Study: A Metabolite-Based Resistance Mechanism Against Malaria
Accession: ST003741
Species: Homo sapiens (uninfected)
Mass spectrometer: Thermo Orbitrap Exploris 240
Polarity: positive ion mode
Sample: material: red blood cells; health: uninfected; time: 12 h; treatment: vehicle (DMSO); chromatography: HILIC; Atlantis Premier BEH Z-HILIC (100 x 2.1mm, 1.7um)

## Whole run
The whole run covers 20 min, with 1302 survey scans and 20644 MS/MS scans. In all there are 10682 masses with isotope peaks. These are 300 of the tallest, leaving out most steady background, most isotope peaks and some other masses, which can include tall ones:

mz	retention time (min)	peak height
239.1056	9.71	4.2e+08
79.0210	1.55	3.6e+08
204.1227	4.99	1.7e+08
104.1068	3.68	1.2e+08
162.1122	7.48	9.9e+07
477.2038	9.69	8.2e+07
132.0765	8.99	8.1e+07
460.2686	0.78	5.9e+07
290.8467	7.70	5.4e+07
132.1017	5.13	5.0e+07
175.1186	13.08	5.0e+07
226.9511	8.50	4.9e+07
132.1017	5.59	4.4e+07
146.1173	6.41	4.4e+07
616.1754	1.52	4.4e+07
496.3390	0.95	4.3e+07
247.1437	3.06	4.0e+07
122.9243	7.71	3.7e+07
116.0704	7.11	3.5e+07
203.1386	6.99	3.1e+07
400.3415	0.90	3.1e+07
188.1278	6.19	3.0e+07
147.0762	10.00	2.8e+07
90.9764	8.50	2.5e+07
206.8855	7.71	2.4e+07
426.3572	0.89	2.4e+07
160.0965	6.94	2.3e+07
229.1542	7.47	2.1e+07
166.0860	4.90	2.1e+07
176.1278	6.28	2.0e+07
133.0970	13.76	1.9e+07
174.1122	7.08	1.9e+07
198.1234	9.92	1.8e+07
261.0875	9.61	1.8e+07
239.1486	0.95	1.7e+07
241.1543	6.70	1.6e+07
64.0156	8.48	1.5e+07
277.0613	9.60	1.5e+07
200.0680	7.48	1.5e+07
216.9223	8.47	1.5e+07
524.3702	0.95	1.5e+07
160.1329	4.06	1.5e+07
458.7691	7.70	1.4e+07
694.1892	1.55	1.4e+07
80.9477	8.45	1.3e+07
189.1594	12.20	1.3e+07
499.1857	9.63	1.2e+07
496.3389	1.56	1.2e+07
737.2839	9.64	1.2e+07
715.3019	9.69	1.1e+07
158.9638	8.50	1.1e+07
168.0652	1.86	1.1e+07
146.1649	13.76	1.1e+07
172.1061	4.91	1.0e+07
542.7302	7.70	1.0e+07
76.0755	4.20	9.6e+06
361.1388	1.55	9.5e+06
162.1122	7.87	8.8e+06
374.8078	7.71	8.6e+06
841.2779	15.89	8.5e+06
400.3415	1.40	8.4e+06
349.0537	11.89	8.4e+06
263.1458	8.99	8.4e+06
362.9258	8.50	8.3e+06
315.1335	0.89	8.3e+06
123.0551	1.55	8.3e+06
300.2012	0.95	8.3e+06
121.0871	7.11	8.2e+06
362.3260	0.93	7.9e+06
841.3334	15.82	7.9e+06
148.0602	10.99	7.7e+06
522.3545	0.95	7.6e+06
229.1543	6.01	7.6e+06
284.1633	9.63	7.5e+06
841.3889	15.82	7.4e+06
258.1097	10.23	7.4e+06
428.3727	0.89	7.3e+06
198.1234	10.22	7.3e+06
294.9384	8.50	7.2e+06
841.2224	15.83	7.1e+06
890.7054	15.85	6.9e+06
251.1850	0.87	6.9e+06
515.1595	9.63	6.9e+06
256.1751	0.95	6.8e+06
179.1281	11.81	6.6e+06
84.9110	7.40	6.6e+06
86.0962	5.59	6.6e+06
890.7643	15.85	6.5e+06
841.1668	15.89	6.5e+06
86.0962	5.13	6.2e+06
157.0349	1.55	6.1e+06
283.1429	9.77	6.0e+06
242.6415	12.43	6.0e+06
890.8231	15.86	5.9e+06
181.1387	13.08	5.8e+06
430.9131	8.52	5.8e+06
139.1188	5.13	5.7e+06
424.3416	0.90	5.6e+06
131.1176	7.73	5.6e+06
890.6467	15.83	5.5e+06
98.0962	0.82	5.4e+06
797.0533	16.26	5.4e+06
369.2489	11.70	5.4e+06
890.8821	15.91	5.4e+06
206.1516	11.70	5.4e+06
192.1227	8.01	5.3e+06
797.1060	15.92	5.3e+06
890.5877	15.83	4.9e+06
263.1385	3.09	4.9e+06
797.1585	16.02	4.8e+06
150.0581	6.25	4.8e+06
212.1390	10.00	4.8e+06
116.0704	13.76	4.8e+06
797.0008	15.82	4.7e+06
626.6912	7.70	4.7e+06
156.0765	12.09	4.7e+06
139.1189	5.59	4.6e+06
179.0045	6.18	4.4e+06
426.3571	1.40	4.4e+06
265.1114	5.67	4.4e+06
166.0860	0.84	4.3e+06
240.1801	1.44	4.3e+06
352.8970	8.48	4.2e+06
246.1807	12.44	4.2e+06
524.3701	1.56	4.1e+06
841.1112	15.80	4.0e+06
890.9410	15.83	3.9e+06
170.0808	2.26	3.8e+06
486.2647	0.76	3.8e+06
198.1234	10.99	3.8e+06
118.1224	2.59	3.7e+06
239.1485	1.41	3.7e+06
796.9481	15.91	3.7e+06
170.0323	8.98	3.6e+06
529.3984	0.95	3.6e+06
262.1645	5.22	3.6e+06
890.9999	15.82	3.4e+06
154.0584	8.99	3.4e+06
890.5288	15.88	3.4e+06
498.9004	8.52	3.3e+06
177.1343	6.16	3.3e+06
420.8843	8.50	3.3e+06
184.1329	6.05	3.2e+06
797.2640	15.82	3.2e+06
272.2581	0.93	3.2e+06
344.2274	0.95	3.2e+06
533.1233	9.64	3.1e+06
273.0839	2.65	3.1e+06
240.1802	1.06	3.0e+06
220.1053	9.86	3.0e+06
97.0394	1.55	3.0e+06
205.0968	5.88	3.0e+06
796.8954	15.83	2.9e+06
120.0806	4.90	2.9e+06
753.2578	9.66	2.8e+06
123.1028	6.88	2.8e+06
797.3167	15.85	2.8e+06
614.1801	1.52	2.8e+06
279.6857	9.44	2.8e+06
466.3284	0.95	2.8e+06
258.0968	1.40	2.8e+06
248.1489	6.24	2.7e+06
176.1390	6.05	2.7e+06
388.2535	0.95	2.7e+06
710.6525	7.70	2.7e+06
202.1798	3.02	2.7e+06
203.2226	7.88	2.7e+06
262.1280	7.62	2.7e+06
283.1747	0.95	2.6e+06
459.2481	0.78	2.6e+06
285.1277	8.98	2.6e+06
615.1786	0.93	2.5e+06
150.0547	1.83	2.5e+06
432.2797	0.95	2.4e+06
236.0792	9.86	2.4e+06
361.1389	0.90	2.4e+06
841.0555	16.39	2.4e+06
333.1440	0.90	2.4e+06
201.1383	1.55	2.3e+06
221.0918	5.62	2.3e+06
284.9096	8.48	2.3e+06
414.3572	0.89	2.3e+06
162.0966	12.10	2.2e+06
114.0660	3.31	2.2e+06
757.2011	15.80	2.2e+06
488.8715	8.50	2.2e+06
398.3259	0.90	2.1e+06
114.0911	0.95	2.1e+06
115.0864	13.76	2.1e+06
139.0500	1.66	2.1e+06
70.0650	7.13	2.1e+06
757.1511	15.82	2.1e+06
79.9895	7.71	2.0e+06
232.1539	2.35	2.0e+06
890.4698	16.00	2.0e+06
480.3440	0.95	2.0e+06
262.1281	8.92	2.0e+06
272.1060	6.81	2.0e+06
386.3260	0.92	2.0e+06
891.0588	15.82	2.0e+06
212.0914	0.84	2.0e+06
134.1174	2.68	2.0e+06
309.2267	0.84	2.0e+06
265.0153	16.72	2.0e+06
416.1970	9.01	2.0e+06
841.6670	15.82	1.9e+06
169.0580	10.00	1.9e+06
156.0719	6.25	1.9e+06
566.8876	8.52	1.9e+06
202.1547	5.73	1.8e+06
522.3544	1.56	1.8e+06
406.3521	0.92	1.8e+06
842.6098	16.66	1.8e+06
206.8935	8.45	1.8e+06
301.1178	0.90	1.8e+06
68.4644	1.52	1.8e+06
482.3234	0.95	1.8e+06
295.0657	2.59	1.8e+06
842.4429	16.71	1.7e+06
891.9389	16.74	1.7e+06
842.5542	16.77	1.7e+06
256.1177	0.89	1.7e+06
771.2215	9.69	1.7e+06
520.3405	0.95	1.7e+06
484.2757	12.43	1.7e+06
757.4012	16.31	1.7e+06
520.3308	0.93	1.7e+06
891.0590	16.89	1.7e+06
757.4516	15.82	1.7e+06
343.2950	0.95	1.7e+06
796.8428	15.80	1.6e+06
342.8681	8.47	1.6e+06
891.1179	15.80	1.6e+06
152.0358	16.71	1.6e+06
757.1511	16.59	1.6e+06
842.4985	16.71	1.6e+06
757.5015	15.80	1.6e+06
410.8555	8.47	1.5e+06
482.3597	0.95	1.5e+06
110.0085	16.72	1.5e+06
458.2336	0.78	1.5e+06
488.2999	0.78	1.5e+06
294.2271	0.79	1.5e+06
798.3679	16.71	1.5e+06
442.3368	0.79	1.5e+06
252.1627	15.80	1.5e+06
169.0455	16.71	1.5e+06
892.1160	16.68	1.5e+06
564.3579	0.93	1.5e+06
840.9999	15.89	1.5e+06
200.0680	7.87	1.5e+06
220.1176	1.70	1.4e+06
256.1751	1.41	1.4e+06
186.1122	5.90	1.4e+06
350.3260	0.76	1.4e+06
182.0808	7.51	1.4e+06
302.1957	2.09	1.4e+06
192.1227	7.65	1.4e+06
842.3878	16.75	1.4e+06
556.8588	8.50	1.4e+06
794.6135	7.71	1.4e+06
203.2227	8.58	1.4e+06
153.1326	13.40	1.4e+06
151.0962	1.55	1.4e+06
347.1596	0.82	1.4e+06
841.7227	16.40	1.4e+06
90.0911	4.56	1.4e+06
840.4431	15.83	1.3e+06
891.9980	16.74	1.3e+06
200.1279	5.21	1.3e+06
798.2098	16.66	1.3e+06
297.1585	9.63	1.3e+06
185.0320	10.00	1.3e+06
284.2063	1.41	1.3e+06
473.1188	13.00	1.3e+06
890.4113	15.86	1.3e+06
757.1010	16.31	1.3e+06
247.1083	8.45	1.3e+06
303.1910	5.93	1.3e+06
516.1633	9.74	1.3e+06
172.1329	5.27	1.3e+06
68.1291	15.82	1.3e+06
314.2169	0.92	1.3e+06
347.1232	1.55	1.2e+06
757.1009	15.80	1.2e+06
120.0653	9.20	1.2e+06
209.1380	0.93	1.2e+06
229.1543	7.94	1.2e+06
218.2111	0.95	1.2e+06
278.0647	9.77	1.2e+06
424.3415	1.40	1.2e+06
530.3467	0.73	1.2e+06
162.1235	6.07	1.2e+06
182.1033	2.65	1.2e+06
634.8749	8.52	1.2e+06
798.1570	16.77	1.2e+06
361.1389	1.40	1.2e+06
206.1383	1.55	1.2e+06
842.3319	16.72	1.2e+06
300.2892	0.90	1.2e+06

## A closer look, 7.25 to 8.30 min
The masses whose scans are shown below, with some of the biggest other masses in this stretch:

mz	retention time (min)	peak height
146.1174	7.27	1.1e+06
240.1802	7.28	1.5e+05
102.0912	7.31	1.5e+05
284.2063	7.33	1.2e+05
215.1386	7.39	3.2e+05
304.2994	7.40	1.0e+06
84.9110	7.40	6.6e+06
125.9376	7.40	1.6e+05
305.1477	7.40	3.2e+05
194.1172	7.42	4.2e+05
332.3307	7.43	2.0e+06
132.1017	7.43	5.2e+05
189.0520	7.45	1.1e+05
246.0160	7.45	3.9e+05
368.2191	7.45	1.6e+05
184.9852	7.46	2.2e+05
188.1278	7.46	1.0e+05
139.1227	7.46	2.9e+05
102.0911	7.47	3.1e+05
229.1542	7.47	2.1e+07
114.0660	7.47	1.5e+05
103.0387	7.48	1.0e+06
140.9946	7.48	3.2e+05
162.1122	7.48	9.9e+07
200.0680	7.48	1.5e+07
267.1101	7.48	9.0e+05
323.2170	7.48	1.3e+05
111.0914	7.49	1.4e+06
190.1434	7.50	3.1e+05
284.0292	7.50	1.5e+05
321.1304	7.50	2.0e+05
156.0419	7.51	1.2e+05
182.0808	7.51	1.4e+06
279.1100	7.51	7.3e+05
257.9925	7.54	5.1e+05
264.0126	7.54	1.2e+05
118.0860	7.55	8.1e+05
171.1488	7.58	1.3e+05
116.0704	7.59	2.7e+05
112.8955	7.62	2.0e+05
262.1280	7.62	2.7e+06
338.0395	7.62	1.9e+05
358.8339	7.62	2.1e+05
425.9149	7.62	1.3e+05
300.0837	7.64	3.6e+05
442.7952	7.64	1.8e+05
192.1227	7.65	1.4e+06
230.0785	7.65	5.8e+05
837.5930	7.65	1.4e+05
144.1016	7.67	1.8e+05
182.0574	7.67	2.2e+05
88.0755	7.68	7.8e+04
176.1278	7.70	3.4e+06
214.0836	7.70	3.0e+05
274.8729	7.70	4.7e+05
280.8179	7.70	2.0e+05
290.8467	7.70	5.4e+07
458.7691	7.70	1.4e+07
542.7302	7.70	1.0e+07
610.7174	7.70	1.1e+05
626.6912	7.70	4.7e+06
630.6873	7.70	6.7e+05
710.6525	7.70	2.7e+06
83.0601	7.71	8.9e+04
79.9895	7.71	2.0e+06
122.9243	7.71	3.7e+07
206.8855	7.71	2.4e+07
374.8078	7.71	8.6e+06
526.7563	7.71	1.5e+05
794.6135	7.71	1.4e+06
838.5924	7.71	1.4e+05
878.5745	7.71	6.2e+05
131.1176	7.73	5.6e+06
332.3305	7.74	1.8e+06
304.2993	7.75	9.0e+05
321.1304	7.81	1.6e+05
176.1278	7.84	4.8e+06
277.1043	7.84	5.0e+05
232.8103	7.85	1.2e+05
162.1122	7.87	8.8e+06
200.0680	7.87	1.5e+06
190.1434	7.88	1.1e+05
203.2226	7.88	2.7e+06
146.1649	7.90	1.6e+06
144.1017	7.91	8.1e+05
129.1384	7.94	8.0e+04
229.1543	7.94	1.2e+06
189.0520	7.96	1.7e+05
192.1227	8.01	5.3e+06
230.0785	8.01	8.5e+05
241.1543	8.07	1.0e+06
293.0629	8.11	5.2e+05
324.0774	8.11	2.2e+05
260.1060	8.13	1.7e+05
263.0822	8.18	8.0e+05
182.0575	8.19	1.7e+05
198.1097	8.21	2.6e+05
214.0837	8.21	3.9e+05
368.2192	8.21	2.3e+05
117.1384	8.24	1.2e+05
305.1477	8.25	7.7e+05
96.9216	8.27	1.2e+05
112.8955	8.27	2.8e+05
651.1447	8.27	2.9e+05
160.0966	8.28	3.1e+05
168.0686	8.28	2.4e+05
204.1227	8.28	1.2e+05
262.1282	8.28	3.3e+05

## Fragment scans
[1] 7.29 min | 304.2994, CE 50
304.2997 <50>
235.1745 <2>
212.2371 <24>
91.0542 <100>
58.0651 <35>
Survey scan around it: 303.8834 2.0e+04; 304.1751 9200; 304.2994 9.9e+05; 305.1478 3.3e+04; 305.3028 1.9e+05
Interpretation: The ion is C21H38N+.
Peak formulas, by exact mass:
- 58.0651: C3H8N+
- 91.0542: C7H7+
- 212.2371: C14H30N+ (C7H8 lost)
- 304.2997: precursor

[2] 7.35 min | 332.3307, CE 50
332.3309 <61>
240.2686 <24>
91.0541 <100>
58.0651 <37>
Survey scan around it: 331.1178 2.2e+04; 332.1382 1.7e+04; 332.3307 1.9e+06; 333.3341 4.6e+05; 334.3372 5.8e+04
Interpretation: Benzyl-dimethyl-tetradecylammonium, CCCCCCCCCCCCCC[N+](C)(C)Cc1ccccc1 or a close isomer (C23H42N, [M]+). Likely class: Benzene and substituted derivatives.
Peak formulas, by exact mass:
- 58.0651: C3H8N+
- 91.0541: C7H7+
- 240.2686: C16H34N+ (C7H8 lost)
- 332.3309: precursor

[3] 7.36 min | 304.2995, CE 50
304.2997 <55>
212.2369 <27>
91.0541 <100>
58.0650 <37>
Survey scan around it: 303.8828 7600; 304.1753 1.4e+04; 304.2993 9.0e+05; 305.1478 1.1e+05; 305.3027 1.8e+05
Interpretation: Benzododecinium, CCCCCCCCCCCC[N+](C)(C)Cc1ccccc1 or a close isomer (C21H38N, [M]+).
Peak formulas, by exact mass:
- 58.0650: C3H8N+
- 91.0541: C7H7+
- 212.2369: C14H30N+ (C7H8 lost)
- 304.2997: precursor

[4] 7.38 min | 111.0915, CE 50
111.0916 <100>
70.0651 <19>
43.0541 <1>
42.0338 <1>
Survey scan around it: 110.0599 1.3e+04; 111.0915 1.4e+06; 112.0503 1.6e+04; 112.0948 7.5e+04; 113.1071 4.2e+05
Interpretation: The ion is C6H11N2+.
Peak formulas, by exact mass:
- 42.0338: C2H4N+ (C4H7N lost)
- 43.0541: C3H7+ (C3H4N2 lost)
- 70.0651: C4H8N+ (C2H3N lost)
- 111.0916: precursor

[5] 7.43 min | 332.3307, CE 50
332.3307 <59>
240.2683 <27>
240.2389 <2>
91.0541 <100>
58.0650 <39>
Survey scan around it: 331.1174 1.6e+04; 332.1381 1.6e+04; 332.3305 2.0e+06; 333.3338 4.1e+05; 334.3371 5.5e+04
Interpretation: The ion is C23H42N+.
Peak formulas, by exact mass:
- 58.0650: C3H8N+
- 91.0541: C7H7+
- 240.2683: C16H34N+ (C7H8 lost)
- 332.3307: precursor

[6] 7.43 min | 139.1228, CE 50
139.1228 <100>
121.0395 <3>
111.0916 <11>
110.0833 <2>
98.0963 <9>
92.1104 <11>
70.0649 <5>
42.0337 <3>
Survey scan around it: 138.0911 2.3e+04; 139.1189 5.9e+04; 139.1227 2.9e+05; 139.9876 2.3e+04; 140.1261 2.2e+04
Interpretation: The ion is C8H15N2+.
Peak formulas, by exact mass:
- 42.0337: C2H4N+ (C6H11N lost)
- 70.0649: C4H8N+ (C4H7N lost)
- 98.0963: C6H12N+ (C2H3N lost)
- 111.0916: C6H11N2+ (C2H4 lost)
- 139.1228: precursor

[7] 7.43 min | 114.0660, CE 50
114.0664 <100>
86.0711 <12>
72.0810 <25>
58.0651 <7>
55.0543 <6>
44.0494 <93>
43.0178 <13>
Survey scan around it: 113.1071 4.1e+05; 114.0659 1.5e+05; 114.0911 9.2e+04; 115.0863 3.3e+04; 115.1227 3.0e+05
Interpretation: [M+H]+ of C4H7N3O, probably Creatinine, CN1CC(=O)NC1=N.
Peak formulas, by exact mass:
- 43.0178: C2H3O+ (C2H5N3 lost)
- 44.0494: C2H6N+ (C2H2N2O lost)
- 58.0651: C3H8N+ (CN2O lost)
- 86.0711: C3H8N3+ (CO lost)
- 114.0664: precursor
Possible structures for C4H7N3O [M+H]+ (probability):
- Creatinine, CN1CC(=O)NC1=N, p=0.87
- other, p=0.13

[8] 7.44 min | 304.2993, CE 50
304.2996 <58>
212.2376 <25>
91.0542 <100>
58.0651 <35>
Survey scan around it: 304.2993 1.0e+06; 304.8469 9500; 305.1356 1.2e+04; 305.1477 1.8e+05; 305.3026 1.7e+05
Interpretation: The ion is C21H38N+.
Peak formulas, by exact mass:
- 58.0651: C3H8N+
- 91.0542: C7H7+
- 212.2376: C14H30N+ (C7H8 lost)
- 304.2996: precursor

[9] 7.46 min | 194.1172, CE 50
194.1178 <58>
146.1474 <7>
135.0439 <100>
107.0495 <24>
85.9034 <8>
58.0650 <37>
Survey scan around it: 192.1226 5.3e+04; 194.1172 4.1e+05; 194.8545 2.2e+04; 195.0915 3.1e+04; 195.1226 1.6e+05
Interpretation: Mass differences fit C3H9N to 135.0439. Small ions: 58.0650 C3H8N+. No formula scored well. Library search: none.

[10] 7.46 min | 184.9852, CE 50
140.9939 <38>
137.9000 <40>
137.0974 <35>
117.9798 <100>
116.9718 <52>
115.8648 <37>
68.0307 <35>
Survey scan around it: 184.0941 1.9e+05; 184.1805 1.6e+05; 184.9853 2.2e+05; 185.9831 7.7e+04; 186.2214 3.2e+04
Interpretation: Likely inorganic or metal-containing ion.

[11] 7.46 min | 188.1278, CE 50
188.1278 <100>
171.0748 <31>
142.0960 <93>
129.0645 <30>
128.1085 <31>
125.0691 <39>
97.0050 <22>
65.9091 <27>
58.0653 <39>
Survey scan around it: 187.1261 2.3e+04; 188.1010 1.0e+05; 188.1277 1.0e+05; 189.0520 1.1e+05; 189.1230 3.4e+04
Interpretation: Best ion formula, uncertain: C9H18NO3+. Much of the strong signal is not assigned to this ion.

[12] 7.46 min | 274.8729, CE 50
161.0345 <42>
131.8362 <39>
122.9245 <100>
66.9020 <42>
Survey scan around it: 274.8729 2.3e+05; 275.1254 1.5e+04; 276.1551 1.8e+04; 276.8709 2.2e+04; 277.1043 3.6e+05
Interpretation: Likely inorganic or metal-containing ion.

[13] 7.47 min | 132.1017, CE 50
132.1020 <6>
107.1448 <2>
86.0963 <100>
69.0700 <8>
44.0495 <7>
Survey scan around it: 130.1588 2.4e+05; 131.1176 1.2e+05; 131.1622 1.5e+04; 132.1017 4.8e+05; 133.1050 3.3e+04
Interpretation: Likely Leucine, CC(C)CC(N)C(=O)O or a close isomer (C6H13NO2, [M+H]+).
Peak formulas, by exact mass:
- 44.0495: C2H6N+ (C4H8O2 lost)
- 69.0700: C5H9+ (CH5NO2 lost)
- 86.0963: C5H12N+ (CH2O2 lost)
- 132.1020: precursor

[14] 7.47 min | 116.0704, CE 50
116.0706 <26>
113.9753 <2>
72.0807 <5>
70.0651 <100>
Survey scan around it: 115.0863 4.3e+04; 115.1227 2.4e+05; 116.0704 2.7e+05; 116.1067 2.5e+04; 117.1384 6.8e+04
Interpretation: C5H10NO2+; most likely C5H9NO2 as [M+H]+. No structure assigned. Likely class: Carboxylic acids and derivatives.
Peak formulas, by exact mass:
- 70.0651: C4H8N+ (CH2O2 lost)
- 72.0807: C4H10N+ (CO2 lost)
- 116.0706: precursor
Possible structures for C5H9NO2 [M+H]+ (probability):
- Proline, O=C(O)C1CCCN1, p=0.37
- other, p=0.63

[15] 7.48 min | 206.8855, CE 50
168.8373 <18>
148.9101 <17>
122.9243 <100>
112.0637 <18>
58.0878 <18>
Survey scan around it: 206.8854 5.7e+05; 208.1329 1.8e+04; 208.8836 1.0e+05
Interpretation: Likely inorganic or metal-containing ion.

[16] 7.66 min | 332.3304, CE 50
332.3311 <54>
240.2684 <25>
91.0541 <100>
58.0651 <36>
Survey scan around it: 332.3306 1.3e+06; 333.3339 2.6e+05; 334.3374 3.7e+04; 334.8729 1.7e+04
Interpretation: Benzyl-dimethyl-tetradecylammonium, CCCCCCCCCCCCCC[N+](C)(C)Cc1ccccc1 or a close isomer (C23H42N, [M]+).
Peak formulas, by exact mass:
- 58.0651: C3H8N+
- 91.0541: C7H7+
- 240.2684: C16H34N+ (C7H8 lost)
- 332.3311: precursor

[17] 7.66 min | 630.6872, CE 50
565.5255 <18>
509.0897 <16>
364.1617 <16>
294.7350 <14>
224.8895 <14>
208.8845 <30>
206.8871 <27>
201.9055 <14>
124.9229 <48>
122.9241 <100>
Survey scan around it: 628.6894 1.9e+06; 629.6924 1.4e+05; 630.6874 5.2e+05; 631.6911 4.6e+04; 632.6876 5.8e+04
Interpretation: Likely inorganic or metal-containing ion.

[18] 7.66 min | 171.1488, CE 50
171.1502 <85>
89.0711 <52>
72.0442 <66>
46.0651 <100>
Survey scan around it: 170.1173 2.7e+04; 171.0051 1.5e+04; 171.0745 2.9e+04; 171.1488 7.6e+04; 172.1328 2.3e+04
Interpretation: [M+H]+ of C9H18N2O: 3-Cyclohexyl-1,1-dimethylurea, CN(C)C(=O)NC1CCCCC1.
Peak formulas, by exact mass:
- 46.0651: C2H8N+
- 72.0442: C3H6NO+ (C6H13N lost)
- 89.0711: C3H9N2O+ (C6H10 lost)
- 171.1502: precursor
Possible structures for C9H18N2O [M+H]+ (probability):
- 3-Cyclohexyl-1,1-dimethylurea, CN(C)C(=O)NC1CCCCC1, p=0.90
- other, p=0.10

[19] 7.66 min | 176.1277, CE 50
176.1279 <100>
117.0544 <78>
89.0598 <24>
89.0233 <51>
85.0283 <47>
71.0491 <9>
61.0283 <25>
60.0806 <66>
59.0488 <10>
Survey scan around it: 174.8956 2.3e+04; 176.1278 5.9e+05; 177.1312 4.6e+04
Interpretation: The ion is C8H18NO3+.
Peak formulas, by exact mass:
- 59.0488: C3H7O+
- 60.0806: C3H10N+
- 61.0283: C2H5O2+
- 71.0491: C4H7O+
- 85.0283: C4H5O2+
- 89.0233: C3H5O3+ (C5H13N lost)
- 89.0598: C4H9O2+ (C4H9NO lost)
- 117.0544: C5H9O3+ (C3H9N lost)
- 176.1279: precursor

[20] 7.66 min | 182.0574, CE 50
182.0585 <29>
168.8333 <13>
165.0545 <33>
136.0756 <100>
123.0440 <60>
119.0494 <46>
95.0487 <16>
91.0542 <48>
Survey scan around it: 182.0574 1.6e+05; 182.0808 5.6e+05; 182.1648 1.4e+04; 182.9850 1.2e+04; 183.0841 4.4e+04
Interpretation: The ion is C7H13KNO2+. Another ion of the same compound would help confirm this. The spectrum may be mixed.

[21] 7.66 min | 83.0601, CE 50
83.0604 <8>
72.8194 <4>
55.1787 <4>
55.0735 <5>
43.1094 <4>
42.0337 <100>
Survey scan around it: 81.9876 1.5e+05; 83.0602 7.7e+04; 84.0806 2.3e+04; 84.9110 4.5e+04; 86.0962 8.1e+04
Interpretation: The ion is C4H7N2+. A better scan would help confirm this.
Peak formulas, by exact mass:
- 42.0337: C2H4N+ (C2H3N lost)
- 83.0604: precursor

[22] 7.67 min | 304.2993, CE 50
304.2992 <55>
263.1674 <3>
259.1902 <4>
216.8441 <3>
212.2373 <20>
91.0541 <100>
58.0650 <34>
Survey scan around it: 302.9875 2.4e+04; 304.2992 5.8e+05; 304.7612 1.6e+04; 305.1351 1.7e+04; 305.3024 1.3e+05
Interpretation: Benzododecinium, CCCCCCCCCCCC[N+](C)(C)Cc1ccccc1 or a close isomer (C21H38N, [M]+). Likely class: Benzene and substituted derivatives.
Peak formulas, by exact mass:
- 58.0650: C3H8N+
- 91.0541: C7H7+
- 212.2373: C14H30N+ (C7H8 lost)
- 304.2992: precursor

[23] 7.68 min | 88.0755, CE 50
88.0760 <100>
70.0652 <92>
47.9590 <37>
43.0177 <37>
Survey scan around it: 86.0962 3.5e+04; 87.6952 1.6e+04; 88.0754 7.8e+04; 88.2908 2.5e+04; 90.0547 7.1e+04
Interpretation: The ion is C4H10NO+. May be an in-source fragment.
Peak formulas, by exact mass:
- 43.0177: C2H3O+ (C2H7N lost)
- 70.0652: C4H8N+ (H2O lost)
- 88.0760: precursor

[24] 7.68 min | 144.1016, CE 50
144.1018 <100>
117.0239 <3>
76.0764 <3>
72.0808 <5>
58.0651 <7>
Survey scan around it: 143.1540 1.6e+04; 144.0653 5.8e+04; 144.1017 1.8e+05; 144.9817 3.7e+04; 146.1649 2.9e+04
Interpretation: The ion is C7H14NO2+.
Peak formulas, by exact mass:
- 58.0651: C3H8N+ (C4H6O2 lost)
- 72.0808: C4H10N+ (C3H4O2 lost)
- 76.0764: C3H10NO+ (C4H4O lost)
- 144.1018: precursor

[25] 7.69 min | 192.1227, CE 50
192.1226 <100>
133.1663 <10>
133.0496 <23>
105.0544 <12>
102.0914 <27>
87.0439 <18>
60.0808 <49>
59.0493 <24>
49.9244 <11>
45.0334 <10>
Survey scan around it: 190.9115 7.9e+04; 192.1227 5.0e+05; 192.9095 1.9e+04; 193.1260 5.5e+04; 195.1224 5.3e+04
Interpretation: The ion is C8H18NO4+.
Peak formulas, by exact mass:
- 45.0334: C2H5O+
- 59.0493: C3H7O+
- 60.0808: C3H10N+
- 87.0439: C4H7O2+
- 102.0914: C5H12NO+ (C3H6O3 lost)
- 105.0544: C4H9O3+ (C4H9NO lost)
- 133.0496: C5H9O4+ (C3H9N lost)
- 192.1226: precursor

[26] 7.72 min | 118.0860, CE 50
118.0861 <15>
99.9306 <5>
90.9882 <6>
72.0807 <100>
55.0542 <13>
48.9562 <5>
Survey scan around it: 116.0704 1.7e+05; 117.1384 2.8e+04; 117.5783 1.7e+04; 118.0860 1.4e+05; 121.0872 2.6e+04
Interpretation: The ion is C5H12NO2+.
Peak formulas, by exact mass:
- 55.0542: C4H7+ (CH5NO2 lost)
- 72.0807: C4H10N+ (CH2O2 lost)
- 118.0861: precursor

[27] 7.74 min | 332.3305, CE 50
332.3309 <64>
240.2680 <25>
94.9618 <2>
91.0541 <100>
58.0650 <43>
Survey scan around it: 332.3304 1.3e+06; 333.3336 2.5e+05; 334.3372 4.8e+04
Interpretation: The ion is C23H42N+.
Peak formulas, by exact mass:
- 58.0650: C3H8N+
- 91.0541: C7H7+
- 240.2680: C16H34N+ (C7H8 lost)
- 332.3309: precursor

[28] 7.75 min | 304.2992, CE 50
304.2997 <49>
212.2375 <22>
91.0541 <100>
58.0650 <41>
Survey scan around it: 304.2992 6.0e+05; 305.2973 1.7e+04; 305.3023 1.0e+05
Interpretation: Benzododecinium, CCCCCCCCCCCC[N+](C)(C)Cc1ccccc1 or a close isomer (C21H38N, [M]+). Likely class: Benzene and substituted derivatives.
Peak formulas, by exact mass:
- 58.0650: C3H8N+
- 91.0541: C7H7+
- 212.2375: C14H30N+ (C7H8 lost)
- 304.2997: precursor

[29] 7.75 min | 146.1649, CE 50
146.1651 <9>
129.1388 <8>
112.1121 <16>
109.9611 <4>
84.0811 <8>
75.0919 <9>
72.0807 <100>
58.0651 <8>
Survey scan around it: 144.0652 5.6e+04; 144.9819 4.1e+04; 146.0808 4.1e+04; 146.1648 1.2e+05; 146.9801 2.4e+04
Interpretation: [M+H]+ of spermidine (C7H19N3); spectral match. NCCCNCCCCN.
Peak formulas, by exact mass:
- 58.0651: C3H8N+ (C4H12N2 lost)
- 72.0807: C4H10N+ (piece *CCCCN)
- 75.0919: C3H11N2+ (C4H9N lost)
- 129.1388: C7H17N2+ (NH3 lost)
- 146.1651: precursor

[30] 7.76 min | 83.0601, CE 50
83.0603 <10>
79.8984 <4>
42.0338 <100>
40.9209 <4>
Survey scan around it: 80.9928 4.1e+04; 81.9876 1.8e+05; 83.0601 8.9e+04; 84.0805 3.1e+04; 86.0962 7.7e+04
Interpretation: The ion is C4H7N2+.
Peak formulas, by exact mass:
- 42.0338: C2H4N+ (C2H3N lost)
- 83.0603: precursor

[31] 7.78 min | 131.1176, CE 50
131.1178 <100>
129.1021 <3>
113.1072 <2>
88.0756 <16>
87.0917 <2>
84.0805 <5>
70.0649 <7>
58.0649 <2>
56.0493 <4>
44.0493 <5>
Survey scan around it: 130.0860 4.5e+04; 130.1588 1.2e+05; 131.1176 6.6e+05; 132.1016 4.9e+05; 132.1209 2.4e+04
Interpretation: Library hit: 1-Piperazineethanol; C6H14N2O; [M+H]+; C(O)CN1CCNCC1.
Peak formulas, by exact mass:
- 44.0493: C2H6N+ (C4H9NO lost)
- 56.0493: C3H6N+ (C3H9NO lost)
- 58.0649: C3H8N+ (C3H7NO lost)
- 70.0649: C4H8N+ (C2H7NO lost)
- 84.0805: C5H10N+ (CH5NO lost)
- 88.0756: C4H10NO+ (C2H5N lost)
- 113.1072: C6H13N2+ (H2O lost)
- 131.1178: precursor

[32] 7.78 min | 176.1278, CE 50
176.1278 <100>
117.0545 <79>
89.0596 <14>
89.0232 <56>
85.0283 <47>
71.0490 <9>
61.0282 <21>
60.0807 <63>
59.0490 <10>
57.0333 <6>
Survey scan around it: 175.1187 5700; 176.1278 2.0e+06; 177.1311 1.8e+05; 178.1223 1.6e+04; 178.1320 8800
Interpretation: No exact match. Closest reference: Carnitine, C[N+](C)(C)CC(O)CC(=O)[O-] ([M+H]+ 162.1125), shifted by +14.0157 (+CH2). 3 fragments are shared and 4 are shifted. Likely C8H17NO3, observed as [M+H]+. The scaffold is a hypothesis.
Peak formulas, by exact mass:
- 57.0333: C3H5O+
- 60.0807: C3H10N+
- 61.0282: C2H5O2+
- 71.0490: C4H7O+
- 85.0283: C4H5O2+
- 117.0545: C5H9O3+ (C3H9N lost)
- 176.1278: precursor

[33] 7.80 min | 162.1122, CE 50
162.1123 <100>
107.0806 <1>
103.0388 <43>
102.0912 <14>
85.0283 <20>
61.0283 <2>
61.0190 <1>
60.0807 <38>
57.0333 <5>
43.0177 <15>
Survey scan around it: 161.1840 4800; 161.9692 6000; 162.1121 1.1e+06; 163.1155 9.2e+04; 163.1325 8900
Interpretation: The ion is C7H16NO3+.
Peak formulas, by exact mass:
- 43.0177: C2H3O+
- 57.0333: C3H5O+
- 60.0807: C3H10N+
- 85.0283: C4H5O2+
- 102.0912: C5H12NO+ (C2H4O2 lost)
- 103.0388: C4H7O3+ (C3H9N lost)
- 162.1123: precursor

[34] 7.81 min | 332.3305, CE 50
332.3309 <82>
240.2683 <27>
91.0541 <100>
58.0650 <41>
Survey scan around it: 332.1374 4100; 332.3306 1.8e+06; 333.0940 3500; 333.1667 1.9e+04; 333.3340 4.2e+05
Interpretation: The ion is C23H42N+.
Peak formulas, by exact mass:
- 58.0650: C3H8N+
- 91.0541: C7H7+
- 240.2683: C16H34N+ (C7H8 lost)
- 332.3309: precursor

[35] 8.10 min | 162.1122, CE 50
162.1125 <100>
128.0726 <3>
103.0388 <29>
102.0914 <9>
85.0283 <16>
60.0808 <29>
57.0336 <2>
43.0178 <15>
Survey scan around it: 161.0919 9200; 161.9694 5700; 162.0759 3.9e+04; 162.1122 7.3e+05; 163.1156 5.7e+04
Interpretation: The ion is C7H16NO3+. Likely class: Organonitrogen compounds.
Peak formulas, by exact mass:
- 43.0178: C2H3O+
- 57.0336: C3H5O+
- 60.0808: C3H10N+
- 85.0283: C4H5O2+
- 102.0914: C5H12NO+ (C2H4O2 lost)
- 103.0388: C4H7O3+ (C3H9N lost)
- 162.1125: precursor

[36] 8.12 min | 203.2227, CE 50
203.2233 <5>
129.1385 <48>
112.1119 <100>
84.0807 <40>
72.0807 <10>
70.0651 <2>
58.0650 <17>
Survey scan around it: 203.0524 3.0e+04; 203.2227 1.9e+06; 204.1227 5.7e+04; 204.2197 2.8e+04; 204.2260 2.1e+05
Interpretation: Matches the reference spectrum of Spermine. Formula C10H26N4, ion [M+H]+, structure C(CCN)NCCCCNCCCN.
Peak formulas, by exact mass:
- 58.0650: C3H8N+
- 70.0651: C4H8N+
- 72.0807: C4H10N+
- 84.0807: C5H10N+
- 129.1385: C7H17N2+ (piece *CCCCNCCCN)
- 203.2233: precursor

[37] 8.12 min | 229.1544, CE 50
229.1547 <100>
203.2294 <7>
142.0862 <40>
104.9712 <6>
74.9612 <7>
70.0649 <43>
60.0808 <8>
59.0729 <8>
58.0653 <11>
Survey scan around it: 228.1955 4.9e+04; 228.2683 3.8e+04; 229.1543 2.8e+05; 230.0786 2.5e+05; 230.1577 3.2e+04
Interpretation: The ion is C11H21N2O3+.
Peak formulas, by exact mass:
- 58.0653: C3H8N+
- 60.0808: C3H10N+
- 70.0649: C4H8N+
- 142.0862: C7H12NO2+ (C4H9NO lost)
- 229.1547: precursor

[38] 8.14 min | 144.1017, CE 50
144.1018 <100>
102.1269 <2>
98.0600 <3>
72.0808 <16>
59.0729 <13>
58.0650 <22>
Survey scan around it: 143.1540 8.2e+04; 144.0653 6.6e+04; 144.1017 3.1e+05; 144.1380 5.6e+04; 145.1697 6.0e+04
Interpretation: The ion is C7H14NO2+.
Peak formulas, by exact mass:
- 58.0650: C3H8N+ (C4H6O2 lost)
- 72.0808: C4H10N+ (C3H4O2 lost)
- 98.0600: C5H8NO+ (C2H6O lost)
- 144.1018: precursor

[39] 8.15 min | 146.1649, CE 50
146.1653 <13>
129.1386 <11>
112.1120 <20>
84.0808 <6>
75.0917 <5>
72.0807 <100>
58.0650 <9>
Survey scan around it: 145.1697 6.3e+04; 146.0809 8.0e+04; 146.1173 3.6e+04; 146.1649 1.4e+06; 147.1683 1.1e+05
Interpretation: [M+H]+, C7H19N3, NCCCCNCCCN, spermidine [level 2].
Peak formulas, by exact mass:
- 58.0650: C3H8N+ (C4H12N2 lost)
- 72.0807: C4H10N+ (piece *CCCCN)
- 75.0917: C3H11N2+ (C4H9N lost)
- 129.1386: C7H17N2+ (NH3 lost)
- 146.1653: precursor

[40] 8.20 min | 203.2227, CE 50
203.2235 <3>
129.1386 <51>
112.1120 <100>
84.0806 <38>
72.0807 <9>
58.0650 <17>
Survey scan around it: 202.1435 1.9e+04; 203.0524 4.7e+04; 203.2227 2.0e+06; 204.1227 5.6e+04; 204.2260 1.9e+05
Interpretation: Neutral formula C10H26N4 ([M+H]+); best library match Spermine, SMILES C(CCN)NCCCCNCCCN.
Peak formulas, by exact mass:
- 58.0650: C3H8N+
- 72.0807: C4H10N+
- 84.0806: C5H10N+
- 129.1386: C7H17N2+ (piece *CCCCNCCCN)
- 203.2235: precursor

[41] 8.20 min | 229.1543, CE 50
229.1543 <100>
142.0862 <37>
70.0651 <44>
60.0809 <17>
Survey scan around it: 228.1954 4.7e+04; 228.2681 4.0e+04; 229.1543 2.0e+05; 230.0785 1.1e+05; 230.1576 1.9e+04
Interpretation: The ion is C11H21N2O3+.
Peak formulas, by exact mass:
- 60.0809: C3H10N+
- 70.0651: C4H8N+
- 142.0862: C7H12NO2+ (C4H9NO lost)
- 229.1543: precursor
Possible structures (probability):
- Tmap, CC(C(=O)N1CCCC1C(=O)[O-])[N+](C)(C)C as [M]+, p=0.10
- C[N+](C)(C)CCC(=O)N1CCCC1C(=O)O as [M]+ (in silico), p=0.03
- other, p=0.87

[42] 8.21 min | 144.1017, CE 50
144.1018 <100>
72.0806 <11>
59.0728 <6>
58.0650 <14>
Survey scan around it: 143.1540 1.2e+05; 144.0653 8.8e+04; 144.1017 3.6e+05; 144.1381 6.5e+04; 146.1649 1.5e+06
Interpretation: The ion is C7H14NO2+.
Peak formulas, by exact mass:
- 58.0650: C3H8N+ (C4H6O2 lost)
- 72.0806: C4H10N+ (C3H4O2 lost)
- 144.1018: precursor
Possible structures (probability):
- trimethyl-(2-oxooxolan-3-yl)azanium, C[N+](C)(C)C1CCOC1=O as [M]+, p=0.10
- homoserine betaine, C[N+](C)(C)C(CCO)C(=O)[O-] as [M+H-H2O]+, p=0.10
- (2-ethenoxy-2-oxoethyl)-trimethylazanium, C=COC(=O)C[N+](C)(C)C as [M]+, p=0.06
- other, p=0.74

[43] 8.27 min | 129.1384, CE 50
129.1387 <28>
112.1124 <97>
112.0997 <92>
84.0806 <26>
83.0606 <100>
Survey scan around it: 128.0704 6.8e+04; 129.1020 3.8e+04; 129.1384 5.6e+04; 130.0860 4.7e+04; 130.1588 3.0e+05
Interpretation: Comes out with scan 36, which has this ion among its fragments, so it may be a piece broken off in the ion source. From this scan alone: The ion is C7H17N2+. May be an in-source fragment. The spectrum may be mixed.

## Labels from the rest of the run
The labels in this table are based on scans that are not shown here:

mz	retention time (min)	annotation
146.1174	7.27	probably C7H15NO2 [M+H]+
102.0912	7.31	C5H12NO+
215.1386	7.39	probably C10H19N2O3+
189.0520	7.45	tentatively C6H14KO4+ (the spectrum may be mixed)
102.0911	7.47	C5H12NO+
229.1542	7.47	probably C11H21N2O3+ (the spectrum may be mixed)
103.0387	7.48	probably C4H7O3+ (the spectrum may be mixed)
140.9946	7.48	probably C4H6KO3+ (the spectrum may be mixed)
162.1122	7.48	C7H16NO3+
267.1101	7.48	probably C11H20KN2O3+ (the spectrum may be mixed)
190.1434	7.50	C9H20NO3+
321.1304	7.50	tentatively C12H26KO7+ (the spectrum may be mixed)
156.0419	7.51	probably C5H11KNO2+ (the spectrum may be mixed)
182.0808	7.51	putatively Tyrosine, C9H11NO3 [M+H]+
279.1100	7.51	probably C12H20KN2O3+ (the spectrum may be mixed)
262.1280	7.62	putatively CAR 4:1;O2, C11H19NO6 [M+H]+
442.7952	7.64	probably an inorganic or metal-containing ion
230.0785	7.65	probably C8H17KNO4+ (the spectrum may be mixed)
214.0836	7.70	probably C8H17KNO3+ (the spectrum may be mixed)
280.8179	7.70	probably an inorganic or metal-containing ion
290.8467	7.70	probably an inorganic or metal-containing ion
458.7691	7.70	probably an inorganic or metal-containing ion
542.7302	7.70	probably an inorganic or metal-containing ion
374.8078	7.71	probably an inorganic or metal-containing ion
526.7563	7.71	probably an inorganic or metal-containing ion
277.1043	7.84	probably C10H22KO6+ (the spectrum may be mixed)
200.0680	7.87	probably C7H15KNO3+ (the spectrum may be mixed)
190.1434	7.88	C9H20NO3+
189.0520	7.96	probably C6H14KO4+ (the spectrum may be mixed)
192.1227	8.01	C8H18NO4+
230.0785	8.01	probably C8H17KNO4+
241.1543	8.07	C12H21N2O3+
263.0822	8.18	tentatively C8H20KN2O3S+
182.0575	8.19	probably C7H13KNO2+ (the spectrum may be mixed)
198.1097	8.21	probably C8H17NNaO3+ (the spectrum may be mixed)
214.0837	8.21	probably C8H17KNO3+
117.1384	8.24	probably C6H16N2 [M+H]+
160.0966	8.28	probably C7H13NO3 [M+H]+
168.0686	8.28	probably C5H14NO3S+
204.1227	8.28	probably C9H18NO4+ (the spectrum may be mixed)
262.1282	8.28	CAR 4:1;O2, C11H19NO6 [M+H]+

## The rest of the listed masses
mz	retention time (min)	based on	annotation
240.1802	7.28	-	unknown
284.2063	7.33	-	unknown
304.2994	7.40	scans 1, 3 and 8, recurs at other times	Benzododecinium or an isomer, C21H38N [M]+, usually a lab contaminant (perhaps background, or a peak's tail)
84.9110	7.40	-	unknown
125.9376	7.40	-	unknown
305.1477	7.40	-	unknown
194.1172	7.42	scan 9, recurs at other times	unknown (perhaps background, or a peak's tail)
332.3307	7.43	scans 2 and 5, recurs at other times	Benzyl-dimethyl-tetradecylammonium or an isomer, C23H42N [M]+, usually a lab contaminant (perhaps background, or a peak's tail)
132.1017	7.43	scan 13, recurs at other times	likely Leucine or an isomer, C6H13NO2 [M+H]+ (perhaps background, or a peak's tail)
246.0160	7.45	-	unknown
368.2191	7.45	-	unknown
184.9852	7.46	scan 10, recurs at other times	probably an inorganic or metal-containing ion (perhaps background, or a peak's tail)
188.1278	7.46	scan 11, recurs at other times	tentatively C9H18NO3+ (the spectrum may be mixed) (perhaps background, or a peak's tail)
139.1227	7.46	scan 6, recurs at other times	C8H15N2+ (perhaps background, or a peak's tail)
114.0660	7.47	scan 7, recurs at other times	likely Creatinine, C4H7N3O [M+H]+ (perhaps background, or a peak's tail)
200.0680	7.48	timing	probably [M+K]+ of the molecule that gives 162.1122 (C7H15NO3)
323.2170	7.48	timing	probably [2M+H]+ of the molecule that gives 162.1122 (C7H15NO3)
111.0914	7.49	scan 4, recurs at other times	C6H11N2+ (perhaps background, or a peak's tail)
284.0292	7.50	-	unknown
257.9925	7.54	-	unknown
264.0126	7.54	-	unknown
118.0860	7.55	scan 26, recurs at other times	C5H12NO2+ (perhaps background, or a peak's tail)
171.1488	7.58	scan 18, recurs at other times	3-Cyclohexyl-1,1-dimethylurea, C9H18N2O [M+H]+ (perhaps background, or a peak's tail)
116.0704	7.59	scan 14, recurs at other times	probably C5H9NO2 [M+H]+ (perhaps background, or a peak's tail)
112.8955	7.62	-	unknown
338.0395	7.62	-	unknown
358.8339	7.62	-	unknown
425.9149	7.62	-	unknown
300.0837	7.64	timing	probably [M+K]+ of the molecule that gives 262.1280 (putatively CAR 4:1;O2)
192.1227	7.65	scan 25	C8H18NO4+
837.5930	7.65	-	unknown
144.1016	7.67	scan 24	C7H14NO2+
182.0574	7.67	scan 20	probably C7H13KNO2+ (the spectrum may be mixed)
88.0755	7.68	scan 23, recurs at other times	C4H10NO+ (perhaps background, or a peak's tail)
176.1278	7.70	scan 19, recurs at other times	C8H18NO3+ (perhaps background, or a peak's tail)
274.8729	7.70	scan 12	probably an inorganic or metal-containing ion
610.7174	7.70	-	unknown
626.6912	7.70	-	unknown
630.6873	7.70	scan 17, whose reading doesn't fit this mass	unknown
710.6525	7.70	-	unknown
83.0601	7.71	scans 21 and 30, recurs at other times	probably C4H7N2+ (perhaps background, or a peak's tail)
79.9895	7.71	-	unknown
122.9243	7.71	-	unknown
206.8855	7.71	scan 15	probably an inorganic or metal-containing ion
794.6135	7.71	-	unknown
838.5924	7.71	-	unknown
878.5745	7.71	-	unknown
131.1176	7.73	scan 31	putatively 1-Piperazineethanol, C6H14N2O [M+H]+, usually a lab contaminant
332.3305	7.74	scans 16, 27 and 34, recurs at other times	Benzyl-dimethyl-tetradecylammonium or an isomer, C23H42N [M]+, usually a lab contaminant (perhaps background, or a peak's tail)
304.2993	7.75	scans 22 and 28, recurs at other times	Benzododecinium or an isomer, C21H38N [M]+, usually a lab contaminant (perhaps background, or a peak's tail)
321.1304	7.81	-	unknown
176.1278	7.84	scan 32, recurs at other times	probably C8H17NO3 [M+H]+ (perhaps background, or a peak's tail)
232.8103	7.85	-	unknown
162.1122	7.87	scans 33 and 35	C7H16NO3+
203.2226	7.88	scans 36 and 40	putatively Spermine, C10H26N4 [M+H]+
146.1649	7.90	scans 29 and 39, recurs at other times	putatively spermidine, C7H19N3 [M+H]+ (perhaps background, or a peak's tail)
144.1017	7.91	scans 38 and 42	C7H14NO2+
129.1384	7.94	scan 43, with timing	C7H17N2+, probably an in-source fragment of the molecule that gives 203.2226 (putatively Spermine)
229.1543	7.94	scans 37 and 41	C11H21N2O3+
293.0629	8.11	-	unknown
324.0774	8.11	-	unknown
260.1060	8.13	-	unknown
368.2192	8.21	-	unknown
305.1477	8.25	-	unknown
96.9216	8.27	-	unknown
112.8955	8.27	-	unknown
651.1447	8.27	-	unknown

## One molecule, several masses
- At 7.48 min, 3 masses probably come from one molecule, C7H15NO3: 162.1122 [M+H]+, 200.0680 [M+K]+ and 323.2170 [2M+H]+.
- At 7.62 min, 2 masses probably come from one molecule, putatively CAR 4:1;O2 (C11H19NO6): 262.1280 [M+H]+ and 300.0837 [M+K]+.
- At 7.88 min, 2 masses probably come from one molecule, putatively Spermine (C10H26N4): 203.2226 [M+H]+ and 129.1384 fragment.